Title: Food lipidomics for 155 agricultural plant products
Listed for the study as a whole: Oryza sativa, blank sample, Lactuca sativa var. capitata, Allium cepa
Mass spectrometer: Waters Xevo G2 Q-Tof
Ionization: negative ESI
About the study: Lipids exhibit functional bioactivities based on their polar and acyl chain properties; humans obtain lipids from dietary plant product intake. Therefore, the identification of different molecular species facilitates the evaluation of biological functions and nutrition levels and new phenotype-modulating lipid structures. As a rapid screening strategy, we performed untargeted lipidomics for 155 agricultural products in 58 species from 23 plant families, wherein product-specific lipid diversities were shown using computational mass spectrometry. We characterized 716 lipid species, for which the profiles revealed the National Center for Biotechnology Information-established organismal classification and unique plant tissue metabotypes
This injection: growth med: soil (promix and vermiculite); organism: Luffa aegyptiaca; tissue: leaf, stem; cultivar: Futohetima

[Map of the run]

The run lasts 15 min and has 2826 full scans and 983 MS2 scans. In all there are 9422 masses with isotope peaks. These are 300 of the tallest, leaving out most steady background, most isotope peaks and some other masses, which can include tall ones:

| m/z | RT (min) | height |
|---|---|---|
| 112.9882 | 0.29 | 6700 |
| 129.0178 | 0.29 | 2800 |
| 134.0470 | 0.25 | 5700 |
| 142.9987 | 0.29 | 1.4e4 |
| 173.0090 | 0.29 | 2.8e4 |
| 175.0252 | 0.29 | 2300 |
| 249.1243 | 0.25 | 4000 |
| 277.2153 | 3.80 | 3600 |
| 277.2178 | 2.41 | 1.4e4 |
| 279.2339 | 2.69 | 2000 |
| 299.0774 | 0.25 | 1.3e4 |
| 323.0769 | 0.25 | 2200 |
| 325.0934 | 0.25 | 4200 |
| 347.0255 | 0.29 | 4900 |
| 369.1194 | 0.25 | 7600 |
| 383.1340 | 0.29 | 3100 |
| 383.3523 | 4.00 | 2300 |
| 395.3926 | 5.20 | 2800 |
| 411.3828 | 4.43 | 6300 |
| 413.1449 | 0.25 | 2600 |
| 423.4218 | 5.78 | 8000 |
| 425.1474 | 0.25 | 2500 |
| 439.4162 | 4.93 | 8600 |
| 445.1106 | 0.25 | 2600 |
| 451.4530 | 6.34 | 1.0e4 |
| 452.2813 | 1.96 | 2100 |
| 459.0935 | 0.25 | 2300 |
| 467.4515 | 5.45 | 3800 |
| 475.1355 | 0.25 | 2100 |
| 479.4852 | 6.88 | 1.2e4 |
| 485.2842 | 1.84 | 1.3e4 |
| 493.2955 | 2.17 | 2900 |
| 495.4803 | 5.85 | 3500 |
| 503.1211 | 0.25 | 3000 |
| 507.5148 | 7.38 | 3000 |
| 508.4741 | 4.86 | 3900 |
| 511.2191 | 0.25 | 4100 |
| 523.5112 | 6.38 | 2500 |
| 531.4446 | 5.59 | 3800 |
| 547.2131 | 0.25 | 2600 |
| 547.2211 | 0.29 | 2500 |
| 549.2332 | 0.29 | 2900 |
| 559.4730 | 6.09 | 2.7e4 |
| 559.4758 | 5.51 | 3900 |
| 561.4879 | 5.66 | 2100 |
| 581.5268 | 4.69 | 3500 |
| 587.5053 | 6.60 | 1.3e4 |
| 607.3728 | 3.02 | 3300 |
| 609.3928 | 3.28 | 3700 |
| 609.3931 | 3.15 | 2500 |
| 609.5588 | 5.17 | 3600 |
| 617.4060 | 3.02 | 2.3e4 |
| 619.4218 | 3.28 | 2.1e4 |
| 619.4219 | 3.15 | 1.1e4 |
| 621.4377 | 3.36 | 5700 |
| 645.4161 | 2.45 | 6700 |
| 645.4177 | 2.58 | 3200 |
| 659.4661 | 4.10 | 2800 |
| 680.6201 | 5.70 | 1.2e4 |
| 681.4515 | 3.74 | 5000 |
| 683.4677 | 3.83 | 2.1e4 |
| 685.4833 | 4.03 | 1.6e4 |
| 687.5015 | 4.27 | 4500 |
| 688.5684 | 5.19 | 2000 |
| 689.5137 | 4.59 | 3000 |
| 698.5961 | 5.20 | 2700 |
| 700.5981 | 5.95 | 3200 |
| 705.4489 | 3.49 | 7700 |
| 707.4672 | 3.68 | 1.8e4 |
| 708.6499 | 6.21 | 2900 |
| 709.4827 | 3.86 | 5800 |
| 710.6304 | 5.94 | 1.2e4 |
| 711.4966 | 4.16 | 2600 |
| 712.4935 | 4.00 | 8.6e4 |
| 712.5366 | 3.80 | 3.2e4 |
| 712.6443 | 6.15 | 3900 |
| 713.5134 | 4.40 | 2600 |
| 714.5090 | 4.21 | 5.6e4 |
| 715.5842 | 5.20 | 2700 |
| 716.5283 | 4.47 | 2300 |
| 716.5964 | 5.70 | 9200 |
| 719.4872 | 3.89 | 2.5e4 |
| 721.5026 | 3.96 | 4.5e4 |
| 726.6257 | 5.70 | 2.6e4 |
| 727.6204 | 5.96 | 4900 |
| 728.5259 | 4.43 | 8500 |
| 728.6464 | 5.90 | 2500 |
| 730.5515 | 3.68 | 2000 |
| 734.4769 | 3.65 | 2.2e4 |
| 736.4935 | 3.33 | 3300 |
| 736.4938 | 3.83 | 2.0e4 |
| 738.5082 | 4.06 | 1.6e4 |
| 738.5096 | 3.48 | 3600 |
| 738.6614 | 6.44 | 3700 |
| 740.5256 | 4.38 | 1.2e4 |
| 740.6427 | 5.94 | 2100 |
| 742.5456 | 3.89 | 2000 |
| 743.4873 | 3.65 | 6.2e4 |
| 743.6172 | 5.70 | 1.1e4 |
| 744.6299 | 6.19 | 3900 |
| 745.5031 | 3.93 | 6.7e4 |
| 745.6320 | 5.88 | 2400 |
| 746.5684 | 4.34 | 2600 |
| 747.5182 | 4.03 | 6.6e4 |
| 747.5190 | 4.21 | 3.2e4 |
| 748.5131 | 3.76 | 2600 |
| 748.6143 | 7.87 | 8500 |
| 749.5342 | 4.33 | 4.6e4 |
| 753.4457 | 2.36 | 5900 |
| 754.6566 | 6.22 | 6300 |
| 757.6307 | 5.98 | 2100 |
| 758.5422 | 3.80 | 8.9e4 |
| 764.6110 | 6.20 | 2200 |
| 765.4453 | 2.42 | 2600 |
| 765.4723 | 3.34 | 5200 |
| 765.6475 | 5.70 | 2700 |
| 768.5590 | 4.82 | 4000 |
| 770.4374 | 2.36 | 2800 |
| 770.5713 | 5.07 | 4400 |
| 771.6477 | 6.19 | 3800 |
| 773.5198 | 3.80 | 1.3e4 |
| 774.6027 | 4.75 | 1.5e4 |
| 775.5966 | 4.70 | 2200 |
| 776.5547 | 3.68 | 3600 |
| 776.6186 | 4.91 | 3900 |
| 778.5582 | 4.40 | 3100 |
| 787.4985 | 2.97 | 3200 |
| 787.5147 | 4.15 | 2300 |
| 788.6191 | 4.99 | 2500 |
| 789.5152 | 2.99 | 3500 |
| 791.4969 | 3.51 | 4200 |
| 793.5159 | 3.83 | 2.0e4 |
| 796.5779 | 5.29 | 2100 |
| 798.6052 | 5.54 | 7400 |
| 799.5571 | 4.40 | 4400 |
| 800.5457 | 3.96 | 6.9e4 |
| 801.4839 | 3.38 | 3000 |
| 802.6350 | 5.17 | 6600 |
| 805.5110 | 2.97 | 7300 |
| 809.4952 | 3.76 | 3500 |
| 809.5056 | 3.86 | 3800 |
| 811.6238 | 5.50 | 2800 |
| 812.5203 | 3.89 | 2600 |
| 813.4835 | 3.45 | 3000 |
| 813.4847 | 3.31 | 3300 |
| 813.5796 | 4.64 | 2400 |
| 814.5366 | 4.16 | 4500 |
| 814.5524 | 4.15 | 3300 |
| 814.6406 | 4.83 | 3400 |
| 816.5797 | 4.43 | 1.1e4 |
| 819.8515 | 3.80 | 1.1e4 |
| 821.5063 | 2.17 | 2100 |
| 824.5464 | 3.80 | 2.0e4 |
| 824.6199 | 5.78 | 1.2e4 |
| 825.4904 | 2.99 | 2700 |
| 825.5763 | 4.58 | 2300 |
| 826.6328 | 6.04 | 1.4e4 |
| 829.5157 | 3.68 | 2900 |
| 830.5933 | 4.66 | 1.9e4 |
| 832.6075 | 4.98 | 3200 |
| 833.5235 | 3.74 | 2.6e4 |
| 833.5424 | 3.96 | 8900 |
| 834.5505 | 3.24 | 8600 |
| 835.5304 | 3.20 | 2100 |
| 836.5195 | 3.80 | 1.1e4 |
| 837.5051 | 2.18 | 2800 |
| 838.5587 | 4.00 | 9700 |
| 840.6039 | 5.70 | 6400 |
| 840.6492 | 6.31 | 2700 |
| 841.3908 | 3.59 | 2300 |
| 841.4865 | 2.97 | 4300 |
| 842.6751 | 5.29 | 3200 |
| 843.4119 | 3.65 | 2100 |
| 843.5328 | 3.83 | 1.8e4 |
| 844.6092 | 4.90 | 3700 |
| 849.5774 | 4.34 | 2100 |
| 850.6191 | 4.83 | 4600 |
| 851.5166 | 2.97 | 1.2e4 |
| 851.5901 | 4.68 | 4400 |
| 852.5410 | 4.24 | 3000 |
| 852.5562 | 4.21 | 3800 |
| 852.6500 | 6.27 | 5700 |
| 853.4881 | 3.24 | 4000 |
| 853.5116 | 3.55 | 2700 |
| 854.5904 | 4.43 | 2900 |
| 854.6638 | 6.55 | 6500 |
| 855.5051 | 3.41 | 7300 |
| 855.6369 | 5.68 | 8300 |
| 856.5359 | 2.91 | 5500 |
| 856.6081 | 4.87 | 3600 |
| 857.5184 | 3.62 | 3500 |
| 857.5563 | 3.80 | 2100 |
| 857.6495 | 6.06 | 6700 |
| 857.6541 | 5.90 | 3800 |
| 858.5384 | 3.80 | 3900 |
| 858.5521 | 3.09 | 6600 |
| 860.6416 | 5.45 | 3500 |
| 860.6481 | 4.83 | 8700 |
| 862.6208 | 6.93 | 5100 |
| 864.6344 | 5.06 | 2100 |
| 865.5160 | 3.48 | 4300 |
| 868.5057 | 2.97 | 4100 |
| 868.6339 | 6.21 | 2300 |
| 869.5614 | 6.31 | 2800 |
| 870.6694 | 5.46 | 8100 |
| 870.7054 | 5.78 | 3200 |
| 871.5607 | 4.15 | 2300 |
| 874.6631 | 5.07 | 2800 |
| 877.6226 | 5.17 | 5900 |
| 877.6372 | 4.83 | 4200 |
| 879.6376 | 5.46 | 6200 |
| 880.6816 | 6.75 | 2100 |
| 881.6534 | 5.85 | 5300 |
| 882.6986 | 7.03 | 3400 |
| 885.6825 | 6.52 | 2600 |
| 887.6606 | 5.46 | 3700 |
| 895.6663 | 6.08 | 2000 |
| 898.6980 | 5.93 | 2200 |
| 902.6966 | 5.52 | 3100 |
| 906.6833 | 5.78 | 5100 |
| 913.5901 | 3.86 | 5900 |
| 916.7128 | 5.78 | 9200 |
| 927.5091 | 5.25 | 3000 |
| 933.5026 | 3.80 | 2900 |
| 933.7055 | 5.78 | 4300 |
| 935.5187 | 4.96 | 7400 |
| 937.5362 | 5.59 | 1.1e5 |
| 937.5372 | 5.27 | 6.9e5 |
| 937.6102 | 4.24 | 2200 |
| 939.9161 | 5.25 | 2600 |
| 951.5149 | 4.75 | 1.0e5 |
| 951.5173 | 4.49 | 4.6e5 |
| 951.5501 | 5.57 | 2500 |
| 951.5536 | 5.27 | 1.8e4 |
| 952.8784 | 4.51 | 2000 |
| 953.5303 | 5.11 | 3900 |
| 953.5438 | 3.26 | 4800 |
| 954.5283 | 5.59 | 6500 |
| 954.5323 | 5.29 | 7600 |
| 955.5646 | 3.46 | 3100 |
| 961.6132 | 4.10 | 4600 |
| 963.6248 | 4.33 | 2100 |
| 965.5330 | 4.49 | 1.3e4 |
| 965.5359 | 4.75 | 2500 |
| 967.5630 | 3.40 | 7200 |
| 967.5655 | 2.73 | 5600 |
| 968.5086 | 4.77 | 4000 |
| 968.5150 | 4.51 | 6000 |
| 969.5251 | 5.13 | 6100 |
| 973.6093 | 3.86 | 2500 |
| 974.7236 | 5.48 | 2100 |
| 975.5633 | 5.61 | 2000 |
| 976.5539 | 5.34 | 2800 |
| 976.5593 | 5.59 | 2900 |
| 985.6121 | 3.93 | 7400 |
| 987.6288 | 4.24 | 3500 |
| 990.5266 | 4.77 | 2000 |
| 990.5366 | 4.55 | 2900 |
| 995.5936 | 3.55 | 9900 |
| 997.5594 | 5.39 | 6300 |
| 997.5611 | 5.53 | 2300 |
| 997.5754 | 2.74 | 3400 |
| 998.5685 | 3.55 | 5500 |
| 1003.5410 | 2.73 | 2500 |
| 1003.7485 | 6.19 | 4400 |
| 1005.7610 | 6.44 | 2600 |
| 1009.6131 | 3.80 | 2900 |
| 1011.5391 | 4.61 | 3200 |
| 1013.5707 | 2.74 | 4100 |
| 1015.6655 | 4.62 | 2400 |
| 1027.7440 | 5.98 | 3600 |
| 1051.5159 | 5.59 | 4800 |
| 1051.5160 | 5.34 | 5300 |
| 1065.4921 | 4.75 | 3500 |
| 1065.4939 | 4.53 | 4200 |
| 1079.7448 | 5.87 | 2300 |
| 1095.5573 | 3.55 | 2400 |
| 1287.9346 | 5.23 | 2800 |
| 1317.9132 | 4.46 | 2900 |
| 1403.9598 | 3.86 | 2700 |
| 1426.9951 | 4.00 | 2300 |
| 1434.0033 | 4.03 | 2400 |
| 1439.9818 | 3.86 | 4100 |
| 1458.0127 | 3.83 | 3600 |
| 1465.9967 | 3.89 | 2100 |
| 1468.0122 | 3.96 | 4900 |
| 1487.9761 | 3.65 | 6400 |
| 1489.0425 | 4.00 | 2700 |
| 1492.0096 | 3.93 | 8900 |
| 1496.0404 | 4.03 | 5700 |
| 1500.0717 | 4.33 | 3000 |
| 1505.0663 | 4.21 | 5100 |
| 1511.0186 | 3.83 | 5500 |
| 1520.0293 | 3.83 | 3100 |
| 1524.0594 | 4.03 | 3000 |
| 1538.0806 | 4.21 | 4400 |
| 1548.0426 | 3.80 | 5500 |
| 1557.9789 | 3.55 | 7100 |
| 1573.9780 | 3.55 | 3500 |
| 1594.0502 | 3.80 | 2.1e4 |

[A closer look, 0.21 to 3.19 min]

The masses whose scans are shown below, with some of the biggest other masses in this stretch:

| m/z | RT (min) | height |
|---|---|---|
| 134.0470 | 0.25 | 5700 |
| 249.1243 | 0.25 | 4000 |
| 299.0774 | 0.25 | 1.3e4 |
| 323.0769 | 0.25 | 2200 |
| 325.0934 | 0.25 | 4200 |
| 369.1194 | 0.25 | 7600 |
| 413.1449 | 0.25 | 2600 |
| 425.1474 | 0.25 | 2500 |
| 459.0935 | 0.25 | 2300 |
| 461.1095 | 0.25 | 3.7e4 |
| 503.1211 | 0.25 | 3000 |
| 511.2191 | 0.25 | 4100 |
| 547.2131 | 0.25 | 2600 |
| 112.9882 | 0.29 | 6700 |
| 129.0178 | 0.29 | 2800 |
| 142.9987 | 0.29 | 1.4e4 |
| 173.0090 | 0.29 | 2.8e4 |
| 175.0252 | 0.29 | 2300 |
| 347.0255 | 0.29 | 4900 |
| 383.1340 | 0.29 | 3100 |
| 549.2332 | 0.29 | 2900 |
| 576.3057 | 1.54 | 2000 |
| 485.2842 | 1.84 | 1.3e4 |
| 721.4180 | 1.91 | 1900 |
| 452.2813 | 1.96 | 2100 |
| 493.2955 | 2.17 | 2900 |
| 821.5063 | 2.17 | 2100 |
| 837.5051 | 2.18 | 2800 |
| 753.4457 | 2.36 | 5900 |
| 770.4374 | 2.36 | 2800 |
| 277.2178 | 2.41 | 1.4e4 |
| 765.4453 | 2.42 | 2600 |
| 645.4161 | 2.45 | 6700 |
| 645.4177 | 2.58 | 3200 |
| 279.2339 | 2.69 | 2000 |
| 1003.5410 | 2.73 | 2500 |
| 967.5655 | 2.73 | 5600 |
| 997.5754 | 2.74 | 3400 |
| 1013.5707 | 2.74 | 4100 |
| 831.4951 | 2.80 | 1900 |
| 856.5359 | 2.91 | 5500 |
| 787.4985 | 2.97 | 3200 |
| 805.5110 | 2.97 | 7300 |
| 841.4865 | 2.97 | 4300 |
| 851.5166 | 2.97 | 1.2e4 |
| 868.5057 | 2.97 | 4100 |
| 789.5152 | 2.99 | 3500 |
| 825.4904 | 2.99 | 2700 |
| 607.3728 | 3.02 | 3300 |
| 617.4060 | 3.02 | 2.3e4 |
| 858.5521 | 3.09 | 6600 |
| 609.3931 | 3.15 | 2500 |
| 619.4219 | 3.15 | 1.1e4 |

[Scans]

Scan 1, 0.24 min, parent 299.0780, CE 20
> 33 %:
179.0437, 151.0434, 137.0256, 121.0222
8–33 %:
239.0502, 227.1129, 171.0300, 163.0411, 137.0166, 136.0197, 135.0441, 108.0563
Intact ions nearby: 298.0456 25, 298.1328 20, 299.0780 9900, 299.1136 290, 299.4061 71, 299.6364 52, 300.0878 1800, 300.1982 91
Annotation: Best ion formula, uncertain: C13H15O8-. Much of the strong signal is not assigned to this ion.

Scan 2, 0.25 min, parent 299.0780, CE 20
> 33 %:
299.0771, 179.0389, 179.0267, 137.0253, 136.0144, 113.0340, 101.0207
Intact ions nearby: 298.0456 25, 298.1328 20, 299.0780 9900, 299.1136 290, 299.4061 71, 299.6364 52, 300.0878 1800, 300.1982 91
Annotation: Likely formula C13H16O8 ([M-H]-, ion C13H15O8-). Much of the strong signal is not assigned to this ion.

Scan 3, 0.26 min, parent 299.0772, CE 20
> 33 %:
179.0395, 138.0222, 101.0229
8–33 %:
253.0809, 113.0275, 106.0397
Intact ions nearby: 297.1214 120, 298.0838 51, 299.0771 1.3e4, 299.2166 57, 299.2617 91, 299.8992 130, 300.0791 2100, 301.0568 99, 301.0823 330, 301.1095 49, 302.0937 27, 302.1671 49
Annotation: Best ion formula, uncertain: C13H15O8-. A better scan would help confirm this. Much of the strong signal is not assigned to this ion.

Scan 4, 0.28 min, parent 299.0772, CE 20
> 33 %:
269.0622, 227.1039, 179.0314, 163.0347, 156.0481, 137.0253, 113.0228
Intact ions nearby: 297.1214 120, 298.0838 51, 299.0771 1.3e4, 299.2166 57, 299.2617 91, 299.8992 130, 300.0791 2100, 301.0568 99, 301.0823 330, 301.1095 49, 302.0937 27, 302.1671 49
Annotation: Best ion formula, uncertain: C13H15O8-. A better scan would help confirm this. Much of the strong signal is not assigned to this ion.

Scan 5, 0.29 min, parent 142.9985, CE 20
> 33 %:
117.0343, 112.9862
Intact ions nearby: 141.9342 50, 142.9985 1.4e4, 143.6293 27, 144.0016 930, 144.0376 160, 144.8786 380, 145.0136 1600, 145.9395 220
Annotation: Best ion formula, uncertain: C5H3O5-. A better scan would help confirm this.

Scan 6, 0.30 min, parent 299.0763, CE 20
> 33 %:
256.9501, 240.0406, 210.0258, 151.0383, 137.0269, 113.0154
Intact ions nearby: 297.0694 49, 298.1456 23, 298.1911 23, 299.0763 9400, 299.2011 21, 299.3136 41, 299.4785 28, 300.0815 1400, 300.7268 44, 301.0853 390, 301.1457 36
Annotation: Best ion formula, uncertain: C13H15O8-. A better scan would help confirm this. Much of the strong signal is not assigned to this ion.

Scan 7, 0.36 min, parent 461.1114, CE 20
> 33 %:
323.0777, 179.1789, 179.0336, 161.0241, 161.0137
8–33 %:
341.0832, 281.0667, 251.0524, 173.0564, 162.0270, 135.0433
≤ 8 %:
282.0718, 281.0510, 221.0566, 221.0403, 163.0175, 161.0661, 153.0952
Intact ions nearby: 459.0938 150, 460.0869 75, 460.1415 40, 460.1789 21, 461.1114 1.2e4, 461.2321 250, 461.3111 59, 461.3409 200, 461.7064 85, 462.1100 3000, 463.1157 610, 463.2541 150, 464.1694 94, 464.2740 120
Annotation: Best ion formula, uncertain: C22H21O11-.

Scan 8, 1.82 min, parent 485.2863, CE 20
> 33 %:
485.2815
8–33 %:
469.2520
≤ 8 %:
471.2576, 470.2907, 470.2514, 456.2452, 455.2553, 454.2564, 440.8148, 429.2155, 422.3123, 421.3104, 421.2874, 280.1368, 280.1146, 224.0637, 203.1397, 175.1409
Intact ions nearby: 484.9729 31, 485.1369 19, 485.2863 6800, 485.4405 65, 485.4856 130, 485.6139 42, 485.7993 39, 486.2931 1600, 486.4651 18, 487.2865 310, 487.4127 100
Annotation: [M-H]- of C29H43O4P; best candidate, uncertain: CC(C)(C)c1cc2c(c(C(C)(C)C)c1)OP(=O)(O)Oc1c(cc(C(C)(C)C)cc1C(C)(C)C)C2. A better scan would help confirm this.
Annotated peaks: m/z 469.2520 C28H38O4P- (CH4 lost) | m/z 485.2815 precursor
Candidates for C29H43O4P [M-H]-, with the chance of each: CC(C)(C)c1cc2c(c(C(C)(C)C)c1)OP(=O)(O)Oc1c(cc(C(C)(C)C)cc1C(C)(C)C)C2: 0.58 | something else: 0.42

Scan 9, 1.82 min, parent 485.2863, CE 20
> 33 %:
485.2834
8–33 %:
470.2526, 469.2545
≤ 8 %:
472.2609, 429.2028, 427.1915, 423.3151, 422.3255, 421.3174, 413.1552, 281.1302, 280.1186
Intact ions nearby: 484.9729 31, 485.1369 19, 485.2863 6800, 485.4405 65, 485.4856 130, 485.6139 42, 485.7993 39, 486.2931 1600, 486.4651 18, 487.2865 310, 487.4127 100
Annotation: Best ion formula, uncertain: C29H42O4P-. A better scan would help confirm this.

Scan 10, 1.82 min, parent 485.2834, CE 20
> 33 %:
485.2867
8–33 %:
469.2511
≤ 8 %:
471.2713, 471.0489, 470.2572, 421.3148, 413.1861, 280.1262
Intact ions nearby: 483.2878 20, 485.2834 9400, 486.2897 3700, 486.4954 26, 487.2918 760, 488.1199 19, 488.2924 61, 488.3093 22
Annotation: Ranked ion formulas (unconfirmed): C31H37N2O3- 0.13.

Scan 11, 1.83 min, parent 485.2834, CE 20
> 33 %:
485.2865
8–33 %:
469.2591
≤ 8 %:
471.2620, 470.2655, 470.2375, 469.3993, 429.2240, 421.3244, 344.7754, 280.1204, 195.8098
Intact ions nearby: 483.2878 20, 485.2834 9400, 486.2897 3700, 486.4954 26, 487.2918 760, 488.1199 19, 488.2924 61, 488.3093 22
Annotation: Best ion formula, uncertain: C29H42O4P-. A better scan would help confirm this.

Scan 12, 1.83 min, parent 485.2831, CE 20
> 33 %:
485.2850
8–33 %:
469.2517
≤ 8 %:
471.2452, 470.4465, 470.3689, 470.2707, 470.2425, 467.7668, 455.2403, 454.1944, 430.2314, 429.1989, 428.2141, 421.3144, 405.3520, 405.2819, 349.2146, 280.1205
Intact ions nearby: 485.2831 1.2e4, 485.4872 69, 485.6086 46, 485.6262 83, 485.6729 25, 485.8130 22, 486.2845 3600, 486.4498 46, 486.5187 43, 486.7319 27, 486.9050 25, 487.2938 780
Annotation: Best ion formula, uncertain: C29H42O4P-. A better scan would help confirm this.

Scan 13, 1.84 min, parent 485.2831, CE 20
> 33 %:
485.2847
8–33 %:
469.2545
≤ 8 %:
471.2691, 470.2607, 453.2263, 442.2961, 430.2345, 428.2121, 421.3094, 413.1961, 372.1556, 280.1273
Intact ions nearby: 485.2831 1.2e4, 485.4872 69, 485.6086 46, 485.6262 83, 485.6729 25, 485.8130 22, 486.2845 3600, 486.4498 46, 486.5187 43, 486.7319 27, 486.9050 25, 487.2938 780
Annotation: [M-H]- of C29H43O4P; best candidate, uncertain: CC(C)(C)c1cc2c(c(C(C)(C)C)c1)OP(=O)(O)Oc1c(cc(C(C)(C)C)cc1C(C)(C)C)C2. A better scan would help confirm this.
Annotated peaks: m/z 469.2545 C28H38O4P- (CH4 lost) | m/z 471.2691 C28H40O4P- (CH2 lost) | m/z 485.2847 precursor
Candidates for C29H43O4P [M-H]-, with the chance of each: CC(C)(C)c1cc2c(c(C(C)(C)C)c1)OP(=O)(O)Oc1c(cc(C(C)(C)C)cc1C(C)(C)C)C2: 0.58 | something else: 0.42

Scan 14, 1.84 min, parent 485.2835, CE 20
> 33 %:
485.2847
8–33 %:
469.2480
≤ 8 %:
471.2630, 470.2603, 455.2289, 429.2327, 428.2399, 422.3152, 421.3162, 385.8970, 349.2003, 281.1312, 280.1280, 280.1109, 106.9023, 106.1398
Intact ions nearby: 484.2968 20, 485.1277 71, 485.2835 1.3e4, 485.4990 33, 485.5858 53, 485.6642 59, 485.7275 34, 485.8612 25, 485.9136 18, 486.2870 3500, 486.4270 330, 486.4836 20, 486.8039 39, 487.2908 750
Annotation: Best ion formula, uncertain: C29H42O4P-. A better scan would help confirm this.

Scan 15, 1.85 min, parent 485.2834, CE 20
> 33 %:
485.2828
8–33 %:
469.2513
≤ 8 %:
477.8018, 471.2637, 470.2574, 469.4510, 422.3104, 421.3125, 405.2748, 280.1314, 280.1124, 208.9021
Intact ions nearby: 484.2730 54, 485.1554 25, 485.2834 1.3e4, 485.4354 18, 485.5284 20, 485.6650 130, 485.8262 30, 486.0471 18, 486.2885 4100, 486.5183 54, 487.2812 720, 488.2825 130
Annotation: Best ion formula, uncertain: C29H42O4P-.
Annotated peaks: m/z 469.2513 C28H38O4P- (CH4 lost) | m/z 485.2828 precursor
Candidates for C29H43O4P [M-H]-, with the chance of each: CC(C)(C)c1cc2c(c(C(C)(C)C)c1)OP(=O)(O)Oc1c(cc(C(C)(C)C)cc1C(C)(C)C)C2: 0.20 | something else: 0.80

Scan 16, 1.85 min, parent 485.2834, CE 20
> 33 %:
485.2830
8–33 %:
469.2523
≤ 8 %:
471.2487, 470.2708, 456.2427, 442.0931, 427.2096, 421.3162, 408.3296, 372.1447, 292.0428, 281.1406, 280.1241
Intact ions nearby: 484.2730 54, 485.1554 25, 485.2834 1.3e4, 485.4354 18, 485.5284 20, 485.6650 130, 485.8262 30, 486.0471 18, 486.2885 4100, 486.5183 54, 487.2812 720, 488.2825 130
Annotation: [M-H]- of C29H43O4P; best candidate, uncertain: CC(C)(C)c1cc2c(c(C(C)(C)C)c1)OP(=O)(O)Oc1c(cc(C(C)(C)C)cc1C(C)(C)C)C2. A better scan would help confirm this.
Annotated peaks: m/z 469.2523 C28H38O4P- (CH4 lost) | m/z 485.2830 precursor
Candidates for C29H43O4P [M-H]-, with the chance of each: CC(C)(C)c1cc2c(c(C(C)(C)C)c1)OP(=O)(O)Oc1c(cc(C(C)(C)C)cc1C(C)(C)C)C2: 0.58 | something else: 0.42

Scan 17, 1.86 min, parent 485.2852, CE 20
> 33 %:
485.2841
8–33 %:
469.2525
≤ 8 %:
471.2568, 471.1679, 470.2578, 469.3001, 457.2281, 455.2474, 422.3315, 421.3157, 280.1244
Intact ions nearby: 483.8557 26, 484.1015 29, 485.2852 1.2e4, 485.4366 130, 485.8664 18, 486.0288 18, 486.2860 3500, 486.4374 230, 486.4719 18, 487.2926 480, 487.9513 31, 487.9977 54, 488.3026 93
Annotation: [M-H]- of C29H43O4P; best candidate, uncertain: CC(C)(C)c1cc2c(c(C(C)(C)C)c1)OP(=O)(O)Oc1c(cc(C(C)(C)C)cc1C(C)(C)C)C2. A better scan would help confirm this.
Annotated peaks: m/z 280.1244 C15H21O3P-• | m/z 469.2525 C28H38O4P- (CH4 lost) | m/z 485.2841 precursor
Candidates for C29H43O4P [M-H]-, with the chance of each: CC(C)(C)c1cc2c(c(C(C)(C)C)c1)OP(=O)(O)Oc1c(cc(C(C)(C)C)cc1C(C)(C)C)C2: 0.58 | something else: 0.42

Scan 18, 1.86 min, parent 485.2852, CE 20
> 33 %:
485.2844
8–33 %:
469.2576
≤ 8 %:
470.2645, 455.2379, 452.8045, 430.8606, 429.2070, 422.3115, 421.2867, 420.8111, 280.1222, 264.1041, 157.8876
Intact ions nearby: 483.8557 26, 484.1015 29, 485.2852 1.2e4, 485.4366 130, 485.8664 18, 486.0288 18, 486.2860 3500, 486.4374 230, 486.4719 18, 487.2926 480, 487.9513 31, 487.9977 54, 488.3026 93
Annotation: Best ion formula, uncertain: C29H42O4P-. A better scan would help confirm this.

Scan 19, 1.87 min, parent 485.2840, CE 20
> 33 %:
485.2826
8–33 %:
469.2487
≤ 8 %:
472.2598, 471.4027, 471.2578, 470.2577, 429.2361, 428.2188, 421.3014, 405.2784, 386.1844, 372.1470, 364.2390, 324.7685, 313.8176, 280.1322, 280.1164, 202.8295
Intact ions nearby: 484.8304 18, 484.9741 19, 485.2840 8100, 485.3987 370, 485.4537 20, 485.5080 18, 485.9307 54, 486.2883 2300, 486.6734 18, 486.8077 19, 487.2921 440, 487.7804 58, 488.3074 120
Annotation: Best ion formula, uncertain: C29H42O4P-. A better scan would help confirm this.

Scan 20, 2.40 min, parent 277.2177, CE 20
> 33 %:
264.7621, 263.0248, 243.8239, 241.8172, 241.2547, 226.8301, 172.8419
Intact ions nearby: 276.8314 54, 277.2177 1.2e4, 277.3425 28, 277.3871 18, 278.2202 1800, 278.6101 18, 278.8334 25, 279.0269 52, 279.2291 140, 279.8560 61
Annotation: Best ion formula, uncertain: C18H29O2-. Much of the strong signal is not assigned to this ion.

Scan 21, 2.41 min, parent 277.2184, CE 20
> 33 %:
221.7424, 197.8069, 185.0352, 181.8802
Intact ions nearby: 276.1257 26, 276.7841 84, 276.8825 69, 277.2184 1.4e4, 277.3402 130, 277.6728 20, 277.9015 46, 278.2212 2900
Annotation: Best ion formula, uncertain: C18H29O2-. Much of the strong signal is not assigned to this ion.

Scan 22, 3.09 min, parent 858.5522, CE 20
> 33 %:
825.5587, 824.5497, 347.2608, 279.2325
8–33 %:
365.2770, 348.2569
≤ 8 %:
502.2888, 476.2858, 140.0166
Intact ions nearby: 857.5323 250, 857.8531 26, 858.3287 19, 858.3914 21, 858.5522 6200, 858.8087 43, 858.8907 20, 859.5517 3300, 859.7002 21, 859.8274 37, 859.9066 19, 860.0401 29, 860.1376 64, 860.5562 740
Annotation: Best ion formula, uncertain: C45H81NO12P-. A better scan would help confirm this.

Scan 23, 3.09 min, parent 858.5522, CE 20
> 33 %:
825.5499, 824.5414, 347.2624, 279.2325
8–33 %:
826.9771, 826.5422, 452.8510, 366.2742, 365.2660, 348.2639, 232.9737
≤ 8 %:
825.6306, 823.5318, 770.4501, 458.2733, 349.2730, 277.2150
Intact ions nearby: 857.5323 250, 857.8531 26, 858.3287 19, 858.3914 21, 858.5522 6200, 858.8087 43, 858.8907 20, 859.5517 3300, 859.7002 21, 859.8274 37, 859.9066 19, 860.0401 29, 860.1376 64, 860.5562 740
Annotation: Best ion formula, uncertain: C45H81NO12P-. A better scan would help confirm this.

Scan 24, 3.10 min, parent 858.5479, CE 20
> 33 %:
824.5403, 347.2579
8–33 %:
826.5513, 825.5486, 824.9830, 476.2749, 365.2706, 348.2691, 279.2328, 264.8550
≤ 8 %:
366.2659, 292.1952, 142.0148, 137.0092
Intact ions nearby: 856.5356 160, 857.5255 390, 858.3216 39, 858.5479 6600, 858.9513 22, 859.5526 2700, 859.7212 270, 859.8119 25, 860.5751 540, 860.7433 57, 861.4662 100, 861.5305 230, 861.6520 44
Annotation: Best ion formula, uncertain: C45H81NO12P-. A better scan would help confirm this.

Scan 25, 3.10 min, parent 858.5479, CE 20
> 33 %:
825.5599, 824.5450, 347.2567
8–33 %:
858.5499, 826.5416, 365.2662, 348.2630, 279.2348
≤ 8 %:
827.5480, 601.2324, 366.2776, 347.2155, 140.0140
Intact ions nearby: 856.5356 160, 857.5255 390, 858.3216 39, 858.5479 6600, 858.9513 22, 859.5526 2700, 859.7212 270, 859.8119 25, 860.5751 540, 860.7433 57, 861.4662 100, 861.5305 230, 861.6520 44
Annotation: Best ion formula, uncertain: C45H81NO12P-. A better scan would help confirm this.

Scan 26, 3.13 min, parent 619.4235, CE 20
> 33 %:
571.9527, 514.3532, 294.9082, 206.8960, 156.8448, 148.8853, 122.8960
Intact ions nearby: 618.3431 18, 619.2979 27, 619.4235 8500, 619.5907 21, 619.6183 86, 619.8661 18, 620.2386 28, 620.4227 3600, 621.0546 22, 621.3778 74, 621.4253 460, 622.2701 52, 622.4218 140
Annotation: Ion formula C36H59O8-; adduct and structure open. A better scan would help confirm this. Much of the strong signal is not assigned to this ion.

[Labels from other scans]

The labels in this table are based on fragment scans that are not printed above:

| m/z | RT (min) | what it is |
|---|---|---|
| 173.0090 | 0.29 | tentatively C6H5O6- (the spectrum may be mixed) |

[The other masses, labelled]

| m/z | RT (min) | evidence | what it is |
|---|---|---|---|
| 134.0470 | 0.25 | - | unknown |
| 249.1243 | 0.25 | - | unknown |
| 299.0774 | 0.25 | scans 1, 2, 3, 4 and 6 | probably C13H16O8 [M-H]- (the spectrum may be mixed) |
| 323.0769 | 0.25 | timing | probably an in-source fragment of the molecule that gives 461.1095 (tentatively C22H21O11-) |
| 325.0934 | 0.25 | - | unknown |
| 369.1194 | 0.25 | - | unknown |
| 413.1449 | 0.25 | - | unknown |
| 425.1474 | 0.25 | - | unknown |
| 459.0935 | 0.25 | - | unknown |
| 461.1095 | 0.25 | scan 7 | tentatively C22H21O11- |
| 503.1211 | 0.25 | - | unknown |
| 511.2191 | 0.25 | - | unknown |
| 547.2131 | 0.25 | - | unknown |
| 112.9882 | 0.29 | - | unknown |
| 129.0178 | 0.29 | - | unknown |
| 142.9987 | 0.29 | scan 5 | tentatively C5H3O5- |
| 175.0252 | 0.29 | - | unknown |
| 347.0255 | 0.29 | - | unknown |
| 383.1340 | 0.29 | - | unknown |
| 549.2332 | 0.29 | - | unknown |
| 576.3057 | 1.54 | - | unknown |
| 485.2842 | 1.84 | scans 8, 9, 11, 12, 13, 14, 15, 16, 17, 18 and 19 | tentatively CC(C)(C)c1cc2c(c(C(C)(C)C)c1)OP(=O)(O)Oc1c(cc(C(C)(C)C)cc1C(C)(C)C)C2, C29H43O4P [M-H]-, usually a lab contaminant |
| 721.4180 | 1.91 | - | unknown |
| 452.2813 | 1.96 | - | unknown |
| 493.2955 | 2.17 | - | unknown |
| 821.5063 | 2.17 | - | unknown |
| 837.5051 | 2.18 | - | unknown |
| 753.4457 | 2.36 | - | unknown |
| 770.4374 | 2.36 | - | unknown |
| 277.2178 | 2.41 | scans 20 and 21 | tentatively C18H29O2- (the spectrum may be mixed) |
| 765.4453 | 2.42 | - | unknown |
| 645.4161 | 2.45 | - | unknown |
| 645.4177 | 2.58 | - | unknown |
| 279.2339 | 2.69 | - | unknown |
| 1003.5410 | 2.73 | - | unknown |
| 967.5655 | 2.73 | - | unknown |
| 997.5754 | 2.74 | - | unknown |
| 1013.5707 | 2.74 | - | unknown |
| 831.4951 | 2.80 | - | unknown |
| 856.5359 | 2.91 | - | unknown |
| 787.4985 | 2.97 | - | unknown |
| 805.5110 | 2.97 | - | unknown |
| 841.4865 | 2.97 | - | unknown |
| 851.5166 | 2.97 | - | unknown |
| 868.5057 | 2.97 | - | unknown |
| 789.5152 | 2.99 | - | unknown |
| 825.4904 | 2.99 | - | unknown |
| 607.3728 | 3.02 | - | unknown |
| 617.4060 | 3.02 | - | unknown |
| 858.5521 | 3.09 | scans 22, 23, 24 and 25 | tentatively C45H81NO12P- |
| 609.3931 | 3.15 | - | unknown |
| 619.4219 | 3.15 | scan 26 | probably C36H59O8- (the spectrum may be mixed) |